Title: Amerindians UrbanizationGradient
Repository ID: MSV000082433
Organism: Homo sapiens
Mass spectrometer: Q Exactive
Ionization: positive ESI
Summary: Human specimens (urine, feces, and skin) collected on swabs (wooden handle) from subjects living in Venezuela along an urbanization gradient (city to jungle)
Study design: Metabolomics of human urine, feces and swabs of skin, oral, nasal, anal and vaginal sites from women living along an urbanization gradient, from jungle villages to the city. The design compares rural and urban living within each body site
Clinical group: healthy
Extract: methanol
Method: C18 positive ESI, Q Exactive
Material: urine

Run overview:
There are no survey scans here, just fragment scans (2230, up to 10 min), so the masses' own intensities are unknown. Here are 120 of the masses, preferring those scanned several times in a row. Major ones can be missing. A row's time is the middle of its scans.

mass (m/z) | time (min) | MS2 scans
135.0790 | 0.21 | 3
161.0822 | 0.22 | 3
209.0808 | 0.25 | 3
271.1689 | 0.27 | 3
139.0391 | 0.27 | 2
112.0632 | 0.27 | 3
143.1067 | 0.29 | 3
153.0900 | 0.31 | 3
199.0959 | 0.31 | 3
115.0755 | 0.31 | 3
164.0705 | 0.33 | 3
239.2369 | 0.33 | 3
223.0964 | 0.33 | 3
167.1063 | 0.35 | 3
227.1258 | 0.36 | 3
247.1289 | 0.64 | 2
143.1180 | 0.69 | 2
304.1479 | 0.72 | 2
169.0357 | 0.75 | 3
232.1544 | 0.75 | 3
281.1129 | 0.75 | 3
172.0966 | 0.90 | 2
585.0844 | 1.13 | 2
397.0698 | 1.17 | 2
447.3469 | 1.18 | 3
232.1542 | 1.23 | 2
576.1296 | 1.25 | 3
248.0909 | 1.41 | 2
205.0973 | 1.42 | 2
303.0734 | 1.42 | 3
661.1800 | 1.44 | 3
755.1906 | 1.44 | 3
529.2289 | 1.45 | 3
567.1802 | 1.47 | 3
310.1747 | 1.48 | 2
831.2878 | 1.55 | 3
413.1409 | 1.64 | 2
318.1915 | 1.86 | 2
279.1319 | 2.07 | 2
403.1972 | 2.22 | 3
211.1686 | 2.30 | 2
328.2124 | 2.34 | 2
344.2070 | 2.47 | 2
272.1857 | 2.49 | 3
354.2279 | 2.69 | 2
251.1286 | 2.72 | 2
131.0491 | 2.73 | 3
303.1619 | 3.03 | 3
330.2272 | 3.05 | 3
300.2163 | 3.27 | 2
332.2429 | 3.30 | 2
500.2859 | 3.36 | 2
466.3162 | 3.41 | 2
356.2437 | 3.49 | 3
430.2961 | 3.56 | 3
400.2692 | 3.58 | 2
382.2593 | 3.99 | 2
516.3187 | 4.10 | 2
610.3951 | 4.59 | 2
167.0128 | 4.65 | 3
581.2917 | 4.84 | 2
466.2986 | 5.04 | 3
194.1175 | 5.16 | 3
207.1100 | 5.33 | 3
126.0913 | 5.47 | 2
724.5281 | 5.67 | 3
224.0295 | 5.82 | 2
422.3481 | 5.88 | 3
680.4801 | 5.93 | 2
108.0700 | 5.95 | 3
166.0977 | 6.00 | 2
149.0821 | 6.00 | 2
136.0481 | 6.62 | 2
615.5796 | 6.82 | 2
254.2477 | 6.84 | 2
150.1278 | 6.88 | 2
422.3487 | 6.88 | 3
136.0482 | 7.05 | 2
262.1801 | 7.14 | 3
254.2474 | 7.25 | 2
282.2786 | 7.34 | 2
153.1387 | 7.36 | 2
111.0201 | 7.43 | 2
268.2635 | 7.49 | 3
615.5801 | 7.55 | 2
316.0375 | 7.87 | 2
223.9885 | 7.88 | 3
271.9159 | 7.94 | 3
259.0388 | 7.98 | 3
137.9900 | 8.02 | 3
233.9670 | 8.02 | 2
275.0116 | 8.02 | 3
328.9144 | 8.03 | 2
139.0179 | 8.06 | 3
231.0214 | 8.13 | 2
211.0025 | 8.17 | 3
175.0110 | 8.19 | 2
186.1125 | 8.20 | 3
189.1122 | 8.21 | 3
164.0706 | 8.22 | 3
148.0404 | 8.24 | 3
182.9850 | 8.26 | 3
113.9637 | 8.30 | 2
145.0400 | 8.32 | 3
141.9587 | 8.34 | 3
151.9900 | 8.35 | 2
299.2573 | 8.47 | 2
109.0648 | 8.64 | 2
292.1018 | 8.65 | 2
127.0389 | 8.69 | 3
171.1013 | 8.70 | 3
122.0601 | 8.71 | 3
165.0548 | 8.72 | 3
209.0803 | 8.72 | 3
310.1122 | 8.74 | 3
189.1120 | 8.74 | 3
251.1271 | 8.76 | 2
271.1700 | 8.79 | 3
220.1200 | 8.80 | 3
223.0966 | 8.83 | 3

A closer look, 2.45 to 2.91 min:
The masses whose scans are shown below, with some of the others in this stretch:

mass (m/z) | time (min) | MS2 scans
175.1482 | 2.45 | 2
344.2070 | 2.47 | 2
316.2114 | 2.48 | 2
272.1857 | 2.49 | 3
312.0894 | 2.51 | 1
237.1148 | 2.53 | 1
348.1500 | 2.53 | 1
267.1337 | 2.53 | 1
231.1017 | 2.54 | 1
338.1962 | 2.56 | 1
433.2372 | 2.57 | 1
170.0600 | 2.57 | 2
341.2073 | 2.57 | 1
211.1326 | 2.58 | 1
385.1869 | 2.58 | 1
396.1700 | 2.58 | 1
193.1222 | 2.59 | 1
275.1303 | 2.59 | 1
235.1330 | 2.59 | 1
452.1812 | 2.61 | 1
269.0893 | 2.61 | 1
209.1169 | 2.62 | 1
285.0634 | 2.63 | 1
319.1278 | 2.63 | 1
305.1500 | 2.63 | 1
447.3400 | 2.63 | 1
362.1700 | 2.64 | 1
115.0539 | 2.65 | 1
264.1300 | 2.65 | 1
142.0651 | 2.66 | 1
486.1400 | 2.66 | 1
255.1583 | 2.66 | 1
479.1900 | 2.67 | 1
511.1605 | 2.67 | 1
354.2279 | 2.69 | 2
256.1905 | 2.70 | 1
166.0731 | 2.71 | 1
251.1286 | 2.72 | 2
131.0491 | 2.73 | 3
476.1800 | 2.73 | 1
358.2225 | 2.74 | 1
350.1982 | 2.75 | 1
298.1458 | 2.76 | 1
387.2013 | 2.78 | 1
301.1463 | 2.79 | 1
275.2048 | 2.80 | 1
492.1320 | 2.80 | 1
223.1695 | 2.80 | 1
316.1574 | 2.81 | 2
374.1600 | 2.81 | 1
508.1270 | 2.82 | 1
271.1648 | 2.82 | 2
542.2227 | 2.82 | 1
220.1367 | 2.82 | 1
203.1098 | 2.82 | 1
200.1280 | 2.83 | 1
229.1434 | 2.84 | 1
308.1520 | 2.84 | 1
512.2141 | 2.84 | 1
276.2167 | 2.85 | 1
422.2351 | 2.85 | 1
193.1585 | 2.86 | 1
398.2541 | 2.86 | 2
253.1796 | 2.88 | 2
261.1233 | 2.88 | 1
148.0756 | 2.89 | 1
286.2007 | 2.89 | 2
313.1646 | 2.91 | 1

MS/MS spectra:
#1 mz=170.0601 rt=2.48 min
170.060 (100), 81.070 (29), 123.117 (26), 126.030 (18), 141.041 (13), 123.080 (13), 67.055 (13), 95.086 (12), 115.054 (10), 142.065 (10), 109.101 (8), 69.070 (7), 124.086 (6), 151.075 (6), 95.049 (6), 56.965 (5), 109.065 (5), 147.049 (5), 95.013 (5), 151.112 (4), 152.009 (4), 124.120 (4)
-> The ion is C11H8NO+. A better scan would help confirm this.

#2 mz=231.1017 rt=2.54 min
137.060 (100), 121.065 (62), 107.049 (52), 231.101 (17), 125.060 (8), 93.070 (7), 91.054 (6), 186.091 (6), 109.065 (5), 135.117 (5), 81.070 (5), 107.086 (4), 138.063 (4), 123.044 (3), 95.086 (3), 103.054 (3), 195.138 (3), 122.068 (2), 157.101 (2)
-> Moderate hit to Dihydroresveratrol, c1c(O)cc(O)cc1CCc1ccc(O)cc1; C14H14O3 as [M+H]+. The formula is firmer than the structure.
Peak assignments:
- 231.101 C14H15O3+ (precursor)
- 137.060 C8H9O2+ (C6H6O lost)
- 125.060 C7H9O2+
- 123.044 C7H7O2+
- 121.065 C8H9O+
- 109.065 C7H9O+
- 107.049 C7H7O+
- 103.054 C8H7+
- 93.070 C7H9+
- 91.054 C7H7+
- 81.070 C6H9+

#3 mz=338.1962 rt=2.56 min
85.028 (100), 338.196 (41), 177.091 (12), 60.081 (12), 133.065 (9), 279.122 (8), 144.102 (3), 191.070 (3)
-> Likely formula C18H27NO5 ([M+H]+, ion C18H28NO5+). Confidence 0.84. Likely class: Fatty Acyls.
Peak assignments:
- 338.196 C18H28NO5+ (precursor)
- 279.122 C15H19O5+ (C3H9N lost)
- 177.091 C11H13O2+
- 133.065 C9H9O+
- 85.028 C4H5O2+
- 60.081 C3H10N+

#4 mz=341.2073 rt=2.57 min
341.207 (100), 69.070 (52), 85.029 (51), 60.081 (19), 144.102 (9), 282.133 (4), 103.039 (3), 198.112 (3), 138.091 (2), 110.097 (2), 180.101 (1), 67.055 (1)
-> Best ion formula, uncertain: C17H29N2O5+. A better scan would help confirm this. Confidence 0.72.
Peak assignments:
- 341.207 C17H29N2O5+ (precursor)
- 282.133 C14H20NO5+ (C3H9N lost)
- 198.112 C10H16NO3+
- 144.102 C7H14NO2+
- 103.039 C4H7O3+
- 85.029 C4H5O2+
- 69.070 C5H9+
- 60.081 C3H10N+

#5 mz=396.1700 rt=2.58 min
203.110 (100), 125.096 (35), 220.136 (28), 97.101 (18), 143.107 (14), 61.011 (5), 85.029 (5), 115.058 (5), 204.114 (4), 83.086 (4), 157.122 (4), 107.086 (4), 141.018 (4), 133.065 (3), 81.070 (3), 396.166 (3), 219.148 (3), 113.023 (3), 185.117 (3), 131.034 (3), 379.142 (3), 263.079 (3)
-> Best ion formula, uncertain: C16H30NO8S+. Confidence 0.78.
Peak assignments:
- 396.166 C16H30NO8S+ (precursor)
- 220.136 C10H22NO2S+
- 203.110 C10H19O2S+
- 143.107 C8H15O2+
- 125.096 C8H13O+
- 115.058 C6H11S+
- 97.101 C7H13+
- 85.029 C4H5O2+
- 83.086 C6H11+
- 61.011 C2H5S+

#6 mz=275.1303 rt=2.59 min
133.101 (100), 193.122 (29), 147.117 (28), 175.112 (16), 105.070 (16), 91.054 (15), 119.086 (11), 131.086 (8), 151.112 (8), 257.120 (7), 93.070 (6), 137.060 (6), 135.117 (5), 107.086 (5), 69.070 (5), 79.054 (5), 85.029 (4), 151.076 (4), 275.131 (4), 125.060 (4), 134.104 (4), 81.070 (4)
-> Tentative formulas, best first: C13H23O4S+ 0.85. Top candidate: [M+H]+ of C13H22O4S. If C13H23O4S+: assigned ions: 257.120 C13H21O3S+, 193.122 C12H17O2+, 175.112 C12H15O+, 151.112 C10H15O+, 151.076 C9H11O2+, 147.117 C11H15+, 137.060 C8H9O2+, 135.117 C10H15+, 133.101 C10H13+, 131.086 C10H11+, 125.060 C7H9O2+, 119.086 C9H11+, 107.086 C8H11+, 105.070 C8H9+, 93.070 C7H9+, 91.054 C7H7+, 85.029 C4H5O2+, 79.054 C6H7+, 69.070 C5H9+.

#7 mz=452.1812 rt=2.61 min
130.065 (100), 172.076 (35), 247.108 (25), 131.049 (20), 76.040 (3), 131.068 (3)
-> Best ion formula, uncertain: C24H26N3O6+. Another ion of the same compound would help confirm this. Confidence 0.52.
Peak assignments:
- 247.108 C13H15N2O3+
- 172.076 C11H10NO+
- 131.049 C9H7O+
- 130.065 C9H8N+

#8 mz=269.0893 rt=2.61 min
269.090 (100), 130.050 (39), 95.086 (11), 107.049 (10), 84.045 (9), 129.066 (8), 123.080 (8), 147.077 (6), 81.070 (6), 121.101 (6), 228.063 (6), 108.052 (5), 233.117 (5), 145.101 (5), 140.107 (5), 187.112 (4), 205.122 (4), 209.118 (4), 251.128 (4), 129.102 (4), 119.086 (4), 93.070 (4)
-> Likely formula C13H14N2O3 ([M+Na]+, ion C13H14N2NaO3+). A better scan would help confirm this. Confidence 0.78.
Peak assignments:
- 269.090 C13H14N2NaO3+ (precursor)
- 228.063 C11H11NNaO3+ (C2H3N lost)
- 147.077 C5H11N2O3+
- 145.101 C11H13+
- 130.050 C5H8NO3+
- 129.066 C5H9N2O2+
- 123.080 C8H11O+
- 121.101 C9H13+
- 119.086 C9H11+
- 107.049 C7H7O+
- 95.086 C7H11+
- 93.070 C7H9+
- 84.045 C4H6NO+
- 81.070 C6H9+
Possible structures for C13H14N2O3 [M+Na]+ (probability):
- Antineoplaston A10, O=C1CCC(NC(=O)Cc2ccccc2)C(=O)N1, p=0.19
- none of these, p=0.81

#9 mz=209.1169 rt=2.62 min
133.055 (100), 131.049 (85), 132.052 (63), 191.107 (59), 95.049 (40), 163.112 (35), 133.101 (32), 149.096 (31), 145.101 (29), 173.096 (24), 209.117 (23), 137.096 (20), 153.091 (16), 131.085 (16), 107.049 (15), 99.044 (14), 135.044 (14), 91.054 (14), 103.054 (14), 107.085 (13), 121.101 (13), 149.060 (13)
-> The ion is C12H17O3+. Confidence 1.00.
Peak assignments:
- 209.117 C12H17O3+ (precursor)
- 191.107 C12H15O2+ (H2O lost)
- 173.096 C12H13O+ (2 H2O lost)
- 163.112 C11H15O+ (CH2O2 lost)
- 153.091 C9H13O2+ (C3H4O lost)
- 149.096 C10H13O+ (C2H4O2 lost)
- 149.060 C9H9O2+ (C3H8O lost)
- 145.101 C11H13+ (CH2O2 + H2O lost)
- 137.096 C9H13O+ (C3H4O2 lost)
- 135.044 C8H7O2+ (C4H10O lost)
- 133.101 C10H13+ (C2H4O3 lost)
- 131.085 C10H11+ (C2H6O3 lost)
- 131.049 C9H7O+
- 121.101 C9H13+ (C3H4O3 lost)
- 107.085 C8H11+
- 107.049 C7H7O+
- 103.054 C8H7+
- 99.044 C5H7O2+
- 95.049 C6H7O+
- 91.054 C7H7+

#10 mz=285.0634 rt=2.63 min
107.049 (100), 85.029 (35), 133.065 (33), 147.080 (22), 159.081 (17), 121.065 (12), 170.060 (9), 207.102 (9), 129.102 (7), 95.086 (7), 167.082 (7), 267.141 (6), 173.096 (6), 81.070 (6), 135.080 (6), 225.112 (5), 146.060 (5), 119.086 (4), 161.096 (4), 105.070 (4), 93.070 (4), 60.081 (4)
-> Comes out with scan 8, and the two masses fit one molecule, C13H14N2O3, as [M+Na]+ there and [M+K]+ here. The ion is then C13H14KN2O3+.
Peak assignments:
- 173.096 C12H13O+
- 170.060 C11H8NO+
- 167.082 C8H11N2O2+
- 161.096 C11H13O+
- 159.081 C11H11O+
- 147.080 C10H11O+
- 146.060 C9H8NO+
- 135.080 C9H11O+
- 133.065 C9H9O+
- 121.065 C8H9O+
- 119.086 C9H11+
- 107.049 C7H7O+
- 95.086 C7H11+
- 85.029 C4H5O2+
- 81.070 C6H9+

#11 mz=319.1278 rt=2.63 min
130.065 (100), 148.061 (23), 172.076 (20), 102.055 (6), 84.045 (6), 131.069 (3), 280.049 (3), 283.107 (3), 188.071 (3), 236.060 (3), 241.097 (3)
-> [M+H]+ of C16H18N2O5, probably 2-[3-(1H-indol-3-yl)propanoylamino]pentanedioic acid, O=C(O)CCC(NC(=O)CCc1c[nH]c2ccccc12)C(=O)O. Confidence 0.74.
Peak assignments:
- 172.076 C11H10NO+ from *C(=O)CCc1c[nH]c2ccccc12
- 148.061 C5H10NO4+ from *NC(CCC(=O)O)C(=O)O
- 130.065 C9H8N+ indolylmethyl (quinolinium)
- 102.055 C4H8NO2+
- 84.045 C4H6NO+
Possible structures for C16H18N2O5 [M+H]+ (probability):
- 2-[3-(1H-indol-3-yl)propanoylamino]pentanedioic acid, O=C(O)CCC(NC(=O)CCc1c[nH]c2ccccc12)C(=O)O, p=0.74
- 2-(3-indol-1-ylpropanoylamino)pentanedioic acid, O=C(O)CCC(NC(=O)CCn1ccc2ccccc21)C(=O)O, p=0.04
- none of these, p=0.22

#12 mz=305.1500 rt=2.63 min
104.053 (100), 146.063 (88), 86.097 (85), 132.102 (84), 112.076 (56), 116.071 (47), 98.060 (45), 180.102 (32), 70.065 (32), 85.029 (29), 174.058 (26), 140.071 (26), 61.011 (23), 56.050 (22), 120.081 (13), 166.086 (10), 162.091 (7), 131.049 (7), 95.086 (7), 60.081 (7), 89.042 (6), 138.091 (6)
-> Best ion formula, uncertain: C16H21N2O4+. A better scan would help confirm this. Confidence 0.85.
Peak assignments:
- 180.102 C10H14NO2+
- 166.086 C9H12NO2+
- 162.091 C10H12NO+
- 140.071 C7H10NO2+
- 138.091 C8H12NO+
- 132.102 C6H14NO2+
- 131.049 C9H7O+
- 120.081 C8H10N+
- 116.071 C5H10NO2+
- 112.076 C6H10NO+
- 98.060 C5H8NO+
- 95.086 C7H11+
- 86.097 C5H12N+
- 85.029 C4H5O2+
- 70.065 C4H8N+
- 60.081 C3H10N+
- 56.050 C3H6N+

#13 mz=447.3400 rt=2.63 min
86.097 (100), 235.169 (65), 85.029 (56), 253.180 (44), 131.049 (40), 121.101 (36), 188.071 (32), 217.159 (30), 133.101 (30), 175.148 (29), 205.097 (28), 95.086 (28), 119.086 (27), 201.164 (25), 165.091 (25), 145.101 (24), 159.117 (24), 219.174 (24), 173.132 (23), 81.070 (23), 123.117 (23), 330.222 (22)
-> By mass alone: 173.132 C13H17+, 159.117 C12H15+, 145.101 C11H13+, 133.101 C10H13+, 123.117 C9H15+, 121.101 C9H13+, 119.086 C9H11+, 95.086 C7H11+, 86.097 C5H12N+, 85.029 C4H5O2+, 81.070 C6H9+. Commonly read as 86.097 (leucine or isoleucine immonium), though other structures fit.

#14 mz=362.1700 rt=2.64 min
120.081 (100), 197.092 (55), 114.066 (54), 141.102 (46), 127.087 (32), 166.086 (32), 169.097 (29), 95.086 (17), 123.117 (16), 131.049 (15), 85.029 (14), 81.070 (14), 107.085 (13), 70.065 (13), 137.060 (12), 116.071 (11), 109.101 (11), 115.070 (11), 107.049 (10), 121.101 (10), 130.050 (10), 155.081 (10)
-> The ion is C18H24N3O5+. A better scan would help confirm this. Confidence 0.94.
Peak assignments:
- 197.092 C9H13N2O3+
- 169.097 C8H13N2O2+
- 166.086 C9H12NO2+
- 155.081 C7H11N2O2+
- 141.102 C7H13N2O+
- 137.060 C8H9O2+
- 131.049 C9H7O+
- 130.050 C5H8NO3+
- 127.087 C6H11N2O+
- 123.117 C9H15+
- 121.101 C9H13+
- 120.081 C8H10N+
- 114.066 C4H8N3O+
- 109.101 C8H13+
- 107.085 C8H11+
- 107.049 C7H7O+
- 95.086 C7H11+
- 85.029 C4H5O2+
- 81.070 C6H9+
- 70.065 C4H8N+
Possible structures for C18H23N3O5 [M+H]+ (probability):
- CC(C)C1N=C(O)C(CC(=O)NC(Cc2ccccc2)C(=O)O)N=C1O (in silico), p=0.11
- none of these, p=0.89

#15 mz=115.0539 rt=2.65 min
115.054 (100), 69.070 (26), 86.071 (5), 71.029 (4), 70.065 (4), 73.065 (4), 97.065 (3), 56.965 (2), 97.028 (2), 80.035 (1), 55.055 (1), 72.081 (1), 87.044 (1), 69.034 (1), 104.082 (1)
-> No annotation.

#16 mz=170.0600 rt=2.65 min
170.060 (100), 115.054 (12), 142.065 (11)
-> The ion is C11H8NO+. Confidence 1.00.
Peak assignments:
- 170.060 C11H8NO+ (precursor)
- 142.065 C10H8N+ (CO lost)
- 115.054 C9H7+ (C2HNO lost)
Possible structures (probability):
- 3-amino-2-naphthoic acid, Nc1cc2ccccc2cc1C(=O)O as [M+H-H2O]+, p=0.13
- Indoleacrylic acid, O=C(O)C=Cc1c[nH]c2ccccc12 as [M+H-H2O]+, p=0.04
- pyrrolo[1,2-a]indol-4-one, O=C1c2ccccc2-n2cccc21 as [M+H]+, p=0.04
- 2H-indeno[1,2-c]pyrrol-4-one, O=C1c2ccccc2-c2c[nH]cc21 as [M+H]+, p=0.03
- 1H-indeno[1,2-b]pyrrol-4-one, O=C1c2ccccc2-c2[nH]ccc21 as [M+H]+, p=0.03
- none of these, p=0.73

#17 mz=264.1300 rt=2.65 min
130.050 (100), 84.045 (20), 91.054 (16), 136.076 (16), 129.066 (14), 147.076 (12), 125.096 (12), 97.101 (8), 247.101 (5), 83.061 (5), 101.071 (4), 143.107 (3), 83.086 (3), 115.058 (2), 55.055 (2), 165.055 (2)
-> By mass alone: 147.076 C5H11N2O3+, 130.050 C5H8NO3+, 129.066 C5H9N2O2+, 125.096 C8H13O+, 97.101 C7H13+, 91.054 C7H7+, 84.045 C4H6NO+. Commonly read as 91.054 (benzyl or tropylium), 84.045 (glutamate or glutamine fragment), though other structures fit.

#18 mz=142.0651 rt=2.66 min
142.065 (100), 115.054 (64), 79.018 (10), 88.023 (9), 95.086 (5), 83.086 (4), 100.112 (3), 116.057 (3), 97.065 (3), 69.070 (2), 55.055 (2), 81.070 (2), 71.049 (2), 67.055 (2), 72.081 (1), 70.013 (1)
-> The ion is C10H8N+. Possibly formed in the source. Confidence 0.98.
Peak assignments:
- 142.065 C10H8N+ (precursor)
- 115.054 C9H7+ (HCN lost)

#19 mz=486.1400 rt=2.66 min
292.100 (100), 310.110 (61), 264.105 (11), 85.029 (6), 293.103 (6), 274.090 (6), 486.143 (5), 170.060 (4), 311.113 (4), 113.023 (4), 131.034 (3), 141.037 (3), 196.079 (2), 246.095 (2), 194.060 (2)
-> Losses from the precursor: C6H8O6 to 310.110. By mass alone: 85.029 C4H5O2+. Tentative formulas, best first: C21H28NO10S+ 0.21.

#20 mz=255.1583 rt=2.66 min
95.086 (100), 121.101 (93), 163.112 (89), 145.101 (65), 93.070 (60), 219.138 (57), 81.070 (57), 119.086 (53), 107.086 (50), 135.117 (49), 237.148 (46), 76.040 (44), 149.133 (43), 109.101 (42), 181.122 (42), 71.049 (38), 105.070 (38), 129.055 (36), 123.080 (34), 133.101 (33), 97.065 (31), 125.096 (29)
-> Likely formula C14H22O4 ([M+H]+, ion C14H23O4+). Confidence 0.83.
Peak assignments:
- 237.148 C14H21O3+ (H2O lost)
- 219.138 C14H19O2+ (2 H2O lost)
- 181.122 C11H17O2+ (C3H6O2 lost)
- 163.112 C11H15O+ (C3H8O3 lost)
- 149.133 C11H17+
- 145.101 C11H13+
- 135.117 C10H15+
- 133.101 C10H13+
- 129.055 C6H9O3+
- 125.096 C8H13O+
- 123.080 C8H11O+
- 121.101 C9H13+
- 119.086 C9H11+
- 109.101 C8H13+
- 107.086 C8H11+
- 105.070 C8H9+
- 97.065 C6H9O+
- 95.086 C7H11+
- 93.070 C7H9+
- 81.070 C6H9+
- 71.049 C4H7O+

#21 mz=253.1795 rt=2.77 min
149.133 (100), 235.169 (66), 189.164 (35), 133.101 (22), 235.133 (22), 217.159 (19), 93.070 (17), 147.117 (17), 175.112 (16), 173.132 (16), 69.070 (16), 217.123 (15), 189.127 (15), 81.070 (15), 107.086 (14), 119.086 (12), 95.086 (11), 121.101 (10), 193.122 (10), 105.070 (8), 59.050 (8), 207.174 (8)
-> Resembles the [M+H]+ spectrum of parthenolide (C=C1C(=O)OC2C1CCC(C)=CCCC1(C)OC21, m/z 249.1485); the precursor differs by +H4. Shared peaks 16, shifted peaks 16. Formula C15H24O3, [M+H]+. The formula is firmer than the structure.
Peak assignments:
- 235.169 C15H23O2+ (H2O lost)
- 217.159 C15H21O+ (2 H2O lost)
- 207.174 C14H23O+ (CH2O2 lost)
- 193.122 C12H17O2+ (C3H8O lost)
- 189.164 C14H21+ (CH2O2 + H2O lost)
- 189.127 C13H17O+
- 175.112 C12H15O+
- 149.133 C11H17+
- 147.117 C11H15+
- 133.101 C10H13+
- 121.101 C9H13+
- 119.086 C9H11+
- 107.086 C8H11+
- 105.070 C8H9+
- 95.086 C7H11+
- 93.070 C7H9+
- 81.070 C6H9+
- 69.070 C5H9+

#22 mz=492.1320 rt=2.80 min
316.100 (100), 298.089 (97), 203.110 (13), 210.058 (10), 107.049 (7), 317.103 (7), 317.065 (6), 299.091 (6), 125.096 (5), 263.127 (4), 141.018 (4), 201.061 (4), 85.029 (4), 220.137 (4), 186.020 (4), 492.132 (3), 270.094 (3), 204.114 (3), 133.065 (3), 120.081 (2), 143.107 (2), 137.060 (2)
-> Losses from the precursor: C6H8O6 to 316.100. Tentative formulas, best first: C23H26NO9S+ 0.65. If C23H26NO9S+: peaks explained: 317.065 C16H13O7+, 316.100 C17H18NO3S+, 298.089 C17H16NO2S+, 263.127 C15H19O4+, 210.058 C10H12NO2S+, 203.110 C10H19O2S+, 201.061 C5H13O8+, 141.018 C6H5O4+, 125.096 C8H13O+, 107.049 C7H7O+, 85.029 C4H5O2+.

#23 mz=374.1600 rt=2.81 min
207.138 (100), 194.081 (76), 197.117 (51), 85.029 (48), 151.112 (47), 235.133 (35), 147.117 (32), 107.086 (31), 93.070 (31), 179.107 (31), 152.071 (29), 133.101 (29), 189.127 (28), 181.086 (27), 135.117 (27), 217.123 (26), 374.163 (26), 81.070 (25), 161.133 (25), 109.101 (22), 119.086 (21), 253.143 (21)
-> The ion is C20H24NO6+. Another ion of the same compound would help confirm this. Confidence 0.92.
Peak assignments:
- 374.163 C20H24NO6+ (precursor)
- 253.143 C14H21O4+
- 235.133 C14H19O3+
- 217.123 C14H17O2+
- 207.138 C13H19O2+
- 197.117 C11H17O3+
- 194.081 C10H12NO3+
- 189.127 C13H17O+
- 181.086 C10H13O3+
- 179.107 C11H15O2+
- 161.133 C12H17+
- 152.071 C8H10NO2+
- 151.112 C10H15O+
- 147.117 C11H15+
- 135.117 C10H15+
- 133.101 C10H13+
- 119.086 C9H11+
- 109.101 C8H13+
- 107.086 C8H11+
- 93.070 C7H9+
- 85.029 C4H5O2+
- 81.070 C6H9+

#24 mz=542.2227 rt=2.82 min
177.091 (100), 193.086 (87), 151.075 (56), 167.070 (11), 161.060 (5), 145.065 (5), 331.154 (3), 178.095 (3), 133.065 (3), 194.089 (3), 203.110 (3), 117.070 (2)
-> Likely formula C25H32O12 ([M+NH4]+, ion C25H36NO12+). Confidence 0.99.
Peak assignments:
- 193.086 C11H13O3+
- 177.091 C11H13O2+
- 167.070 C9H11O3+
- 161.060 C10H9O2+
- 151.075 C9H11O2+
- 145.065 C10H9O+

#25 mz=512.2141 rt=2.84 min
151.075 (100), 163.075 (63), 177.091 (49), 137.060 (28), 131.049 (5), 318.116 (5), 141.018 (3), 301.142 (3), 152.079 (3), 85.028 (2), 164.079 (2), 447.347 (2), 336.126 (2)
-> Likely formula C24H30O11 ([M+NH4]+, ion C24H34NO11+). Confidence 0.98.
Peak assignments:
- 177.091 C11H13O2+
- 163.075 C10H11O2+
- 151.075 C9H11O2+
- 137.060 C8H9O2+
- 131.049 C9H7O+

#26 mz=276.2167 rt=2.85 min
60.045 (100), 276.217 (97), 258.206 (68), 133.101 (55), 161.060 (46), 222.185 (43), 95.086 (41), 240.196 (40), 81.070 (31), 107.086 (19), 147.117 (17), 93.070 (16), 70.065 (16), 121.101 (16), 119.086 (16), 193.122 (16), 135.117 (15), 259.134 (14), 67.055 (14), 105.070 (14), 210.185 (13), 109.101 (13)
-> Likely formula C14H29NO4 ([M+H]+, ion C14H30NO4+). Confidence 0.92.
Peak assignments:
- 276.217 C14H30NO4+ (precursor)
- 258.206 C14H28NO3+ (H2O lost)
- 240.196 C14H26NO2+ (2 H2O lost)
- 222.185 C14H24NO+ (3 H2O lost)
- 210.185 C13H24NO+
- 147.117 C11H15+
- 135.117 C10H15+
- 133.101 C10H13+
- 121.101 C9H13+
- 119.086 C9H11+
- 109.101 C8H13+
- 107.086 C8H11+
- 105.070 C8H9+
- 95.086 C7H11+
- 93.070 C7H9+
- 81.070 C6H9+
- 70.065 C4H8N+
- 67.055 C5H7+
- 60.045 C2H6NO+

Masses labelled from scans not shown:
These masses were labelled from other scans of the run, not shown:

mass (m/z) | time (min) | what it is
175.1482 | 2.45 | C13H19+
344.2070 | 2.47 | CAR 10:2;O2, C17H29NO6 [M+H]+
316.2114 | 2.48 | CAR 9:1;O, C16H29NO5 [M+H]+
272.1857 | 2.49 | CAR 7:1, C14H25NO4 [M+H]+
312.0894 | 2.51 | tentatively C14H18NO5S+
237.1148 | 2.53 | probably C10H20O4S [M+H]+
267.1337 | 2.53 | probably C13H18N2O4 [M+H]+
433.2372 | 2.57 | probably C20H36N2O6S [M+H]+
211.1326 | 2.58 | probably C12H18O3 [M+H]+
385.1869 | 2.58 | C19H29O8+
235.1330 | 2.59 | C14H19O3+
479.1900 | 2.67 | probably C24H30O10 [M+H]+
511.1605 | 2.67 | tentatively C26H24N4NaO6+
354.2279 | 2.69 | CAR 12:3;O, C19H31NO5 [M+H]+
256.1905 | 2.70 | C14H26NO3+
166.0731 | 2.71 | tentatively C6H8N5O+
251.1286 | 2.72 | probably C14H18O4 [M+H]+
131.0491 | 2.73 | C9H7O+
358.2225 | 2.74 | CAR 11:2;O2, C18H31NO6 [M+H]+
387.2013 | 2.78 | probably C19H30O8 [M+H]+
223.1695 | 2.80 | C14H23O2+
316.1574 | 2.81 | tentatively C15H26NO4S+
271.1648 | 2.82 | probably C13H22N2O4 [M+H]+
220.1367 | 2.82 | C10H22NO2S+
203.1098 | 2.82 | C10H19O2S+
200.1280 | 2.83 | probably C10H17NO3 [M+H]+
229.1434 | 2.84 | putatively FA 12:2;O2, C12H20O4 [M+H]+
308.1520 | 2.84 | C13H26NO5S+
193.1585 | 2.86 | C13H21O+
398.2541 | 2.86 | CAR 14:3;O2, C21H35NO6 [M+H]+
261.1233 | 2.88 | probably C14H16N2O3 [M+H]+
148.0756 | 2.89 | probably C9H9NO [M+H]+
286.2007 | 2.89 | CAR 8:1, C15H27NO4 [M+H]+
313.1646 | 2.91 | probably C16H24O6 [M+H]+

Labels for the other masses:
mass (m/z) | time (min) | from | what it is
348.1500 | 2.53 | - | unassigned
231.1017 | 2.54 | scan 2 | tentatively Dihydroresveratrol or an isomer, C14H14O3 [M+H]+
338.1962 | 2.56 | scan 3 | probably C18H27NO5 [M+H]+
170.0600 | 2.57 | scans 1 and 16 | probably C11H8NO+
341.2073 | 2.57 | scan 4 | tentatively C17H29N2O5+
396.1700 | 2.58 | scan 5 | tentatively C16H30NO8S+
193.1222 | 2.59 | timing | probably [M+H-H2O]+ of the molecule that gives 211.1326 (C12H18O3)
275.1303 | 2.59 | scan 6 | unassigned
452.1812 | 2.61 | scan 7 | tentatively C24H26N3O6+
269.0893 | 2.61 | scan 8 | probably C13H14N2O3 [M+Na]+
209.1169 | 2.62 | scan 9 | C12H17O3+
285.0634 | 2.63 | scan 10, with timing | probably [M+K]+ of the molecule that gives 269.0893 (C13H14N2O3)
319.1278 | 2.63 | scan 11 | likely 2-[3-(1H-indol-3-yl)propanoylamino]pentanedioic acid, C16H18N2O5 [M+H]+
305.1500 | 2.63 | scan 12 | tentatively C16H21N2O4+
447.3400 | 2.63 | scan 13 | unassigned
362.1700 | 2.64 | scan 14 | probably C18H24N3O5+
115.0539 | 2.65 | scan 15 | unassigned
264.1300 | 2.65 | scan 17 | unassigned
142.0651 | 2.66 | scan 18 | probably C10H8N+
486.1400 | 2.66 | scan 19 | unassigned
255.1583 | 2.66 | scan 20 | probably C14H22O4 [M+H]+
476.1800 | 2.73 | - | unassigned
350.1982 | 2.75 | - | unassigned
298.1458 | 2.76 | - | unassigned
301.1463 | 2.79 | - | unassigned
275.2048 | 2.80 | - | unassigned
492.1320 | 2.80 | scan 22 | unassigned
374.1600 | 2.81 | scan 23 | probably C20H24NO6+
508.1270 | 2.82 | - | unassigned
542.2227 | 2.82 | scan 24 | probably C25H32O12 [M+NH4]+
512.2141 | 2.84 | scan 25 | probably C24H30O11 [M+NH4]+
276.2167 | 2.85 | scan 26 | probably C14H29NO4 [M+H]+
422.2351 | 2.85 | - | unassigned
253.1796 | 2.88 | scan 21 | probably C15H24O3 [M+H]+

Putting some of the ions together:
- At 2.58 min, 2 masses probably come from one molecule, C12H18O3: 211.1326 [M+H]+ and 193.1222 [M+H-H2O]+.
- At 2.61 min, 2 masses probably come from one molecule, C13H14N2O3: 269.0893 [M+Na]+ and 285.0634 [M+K]+.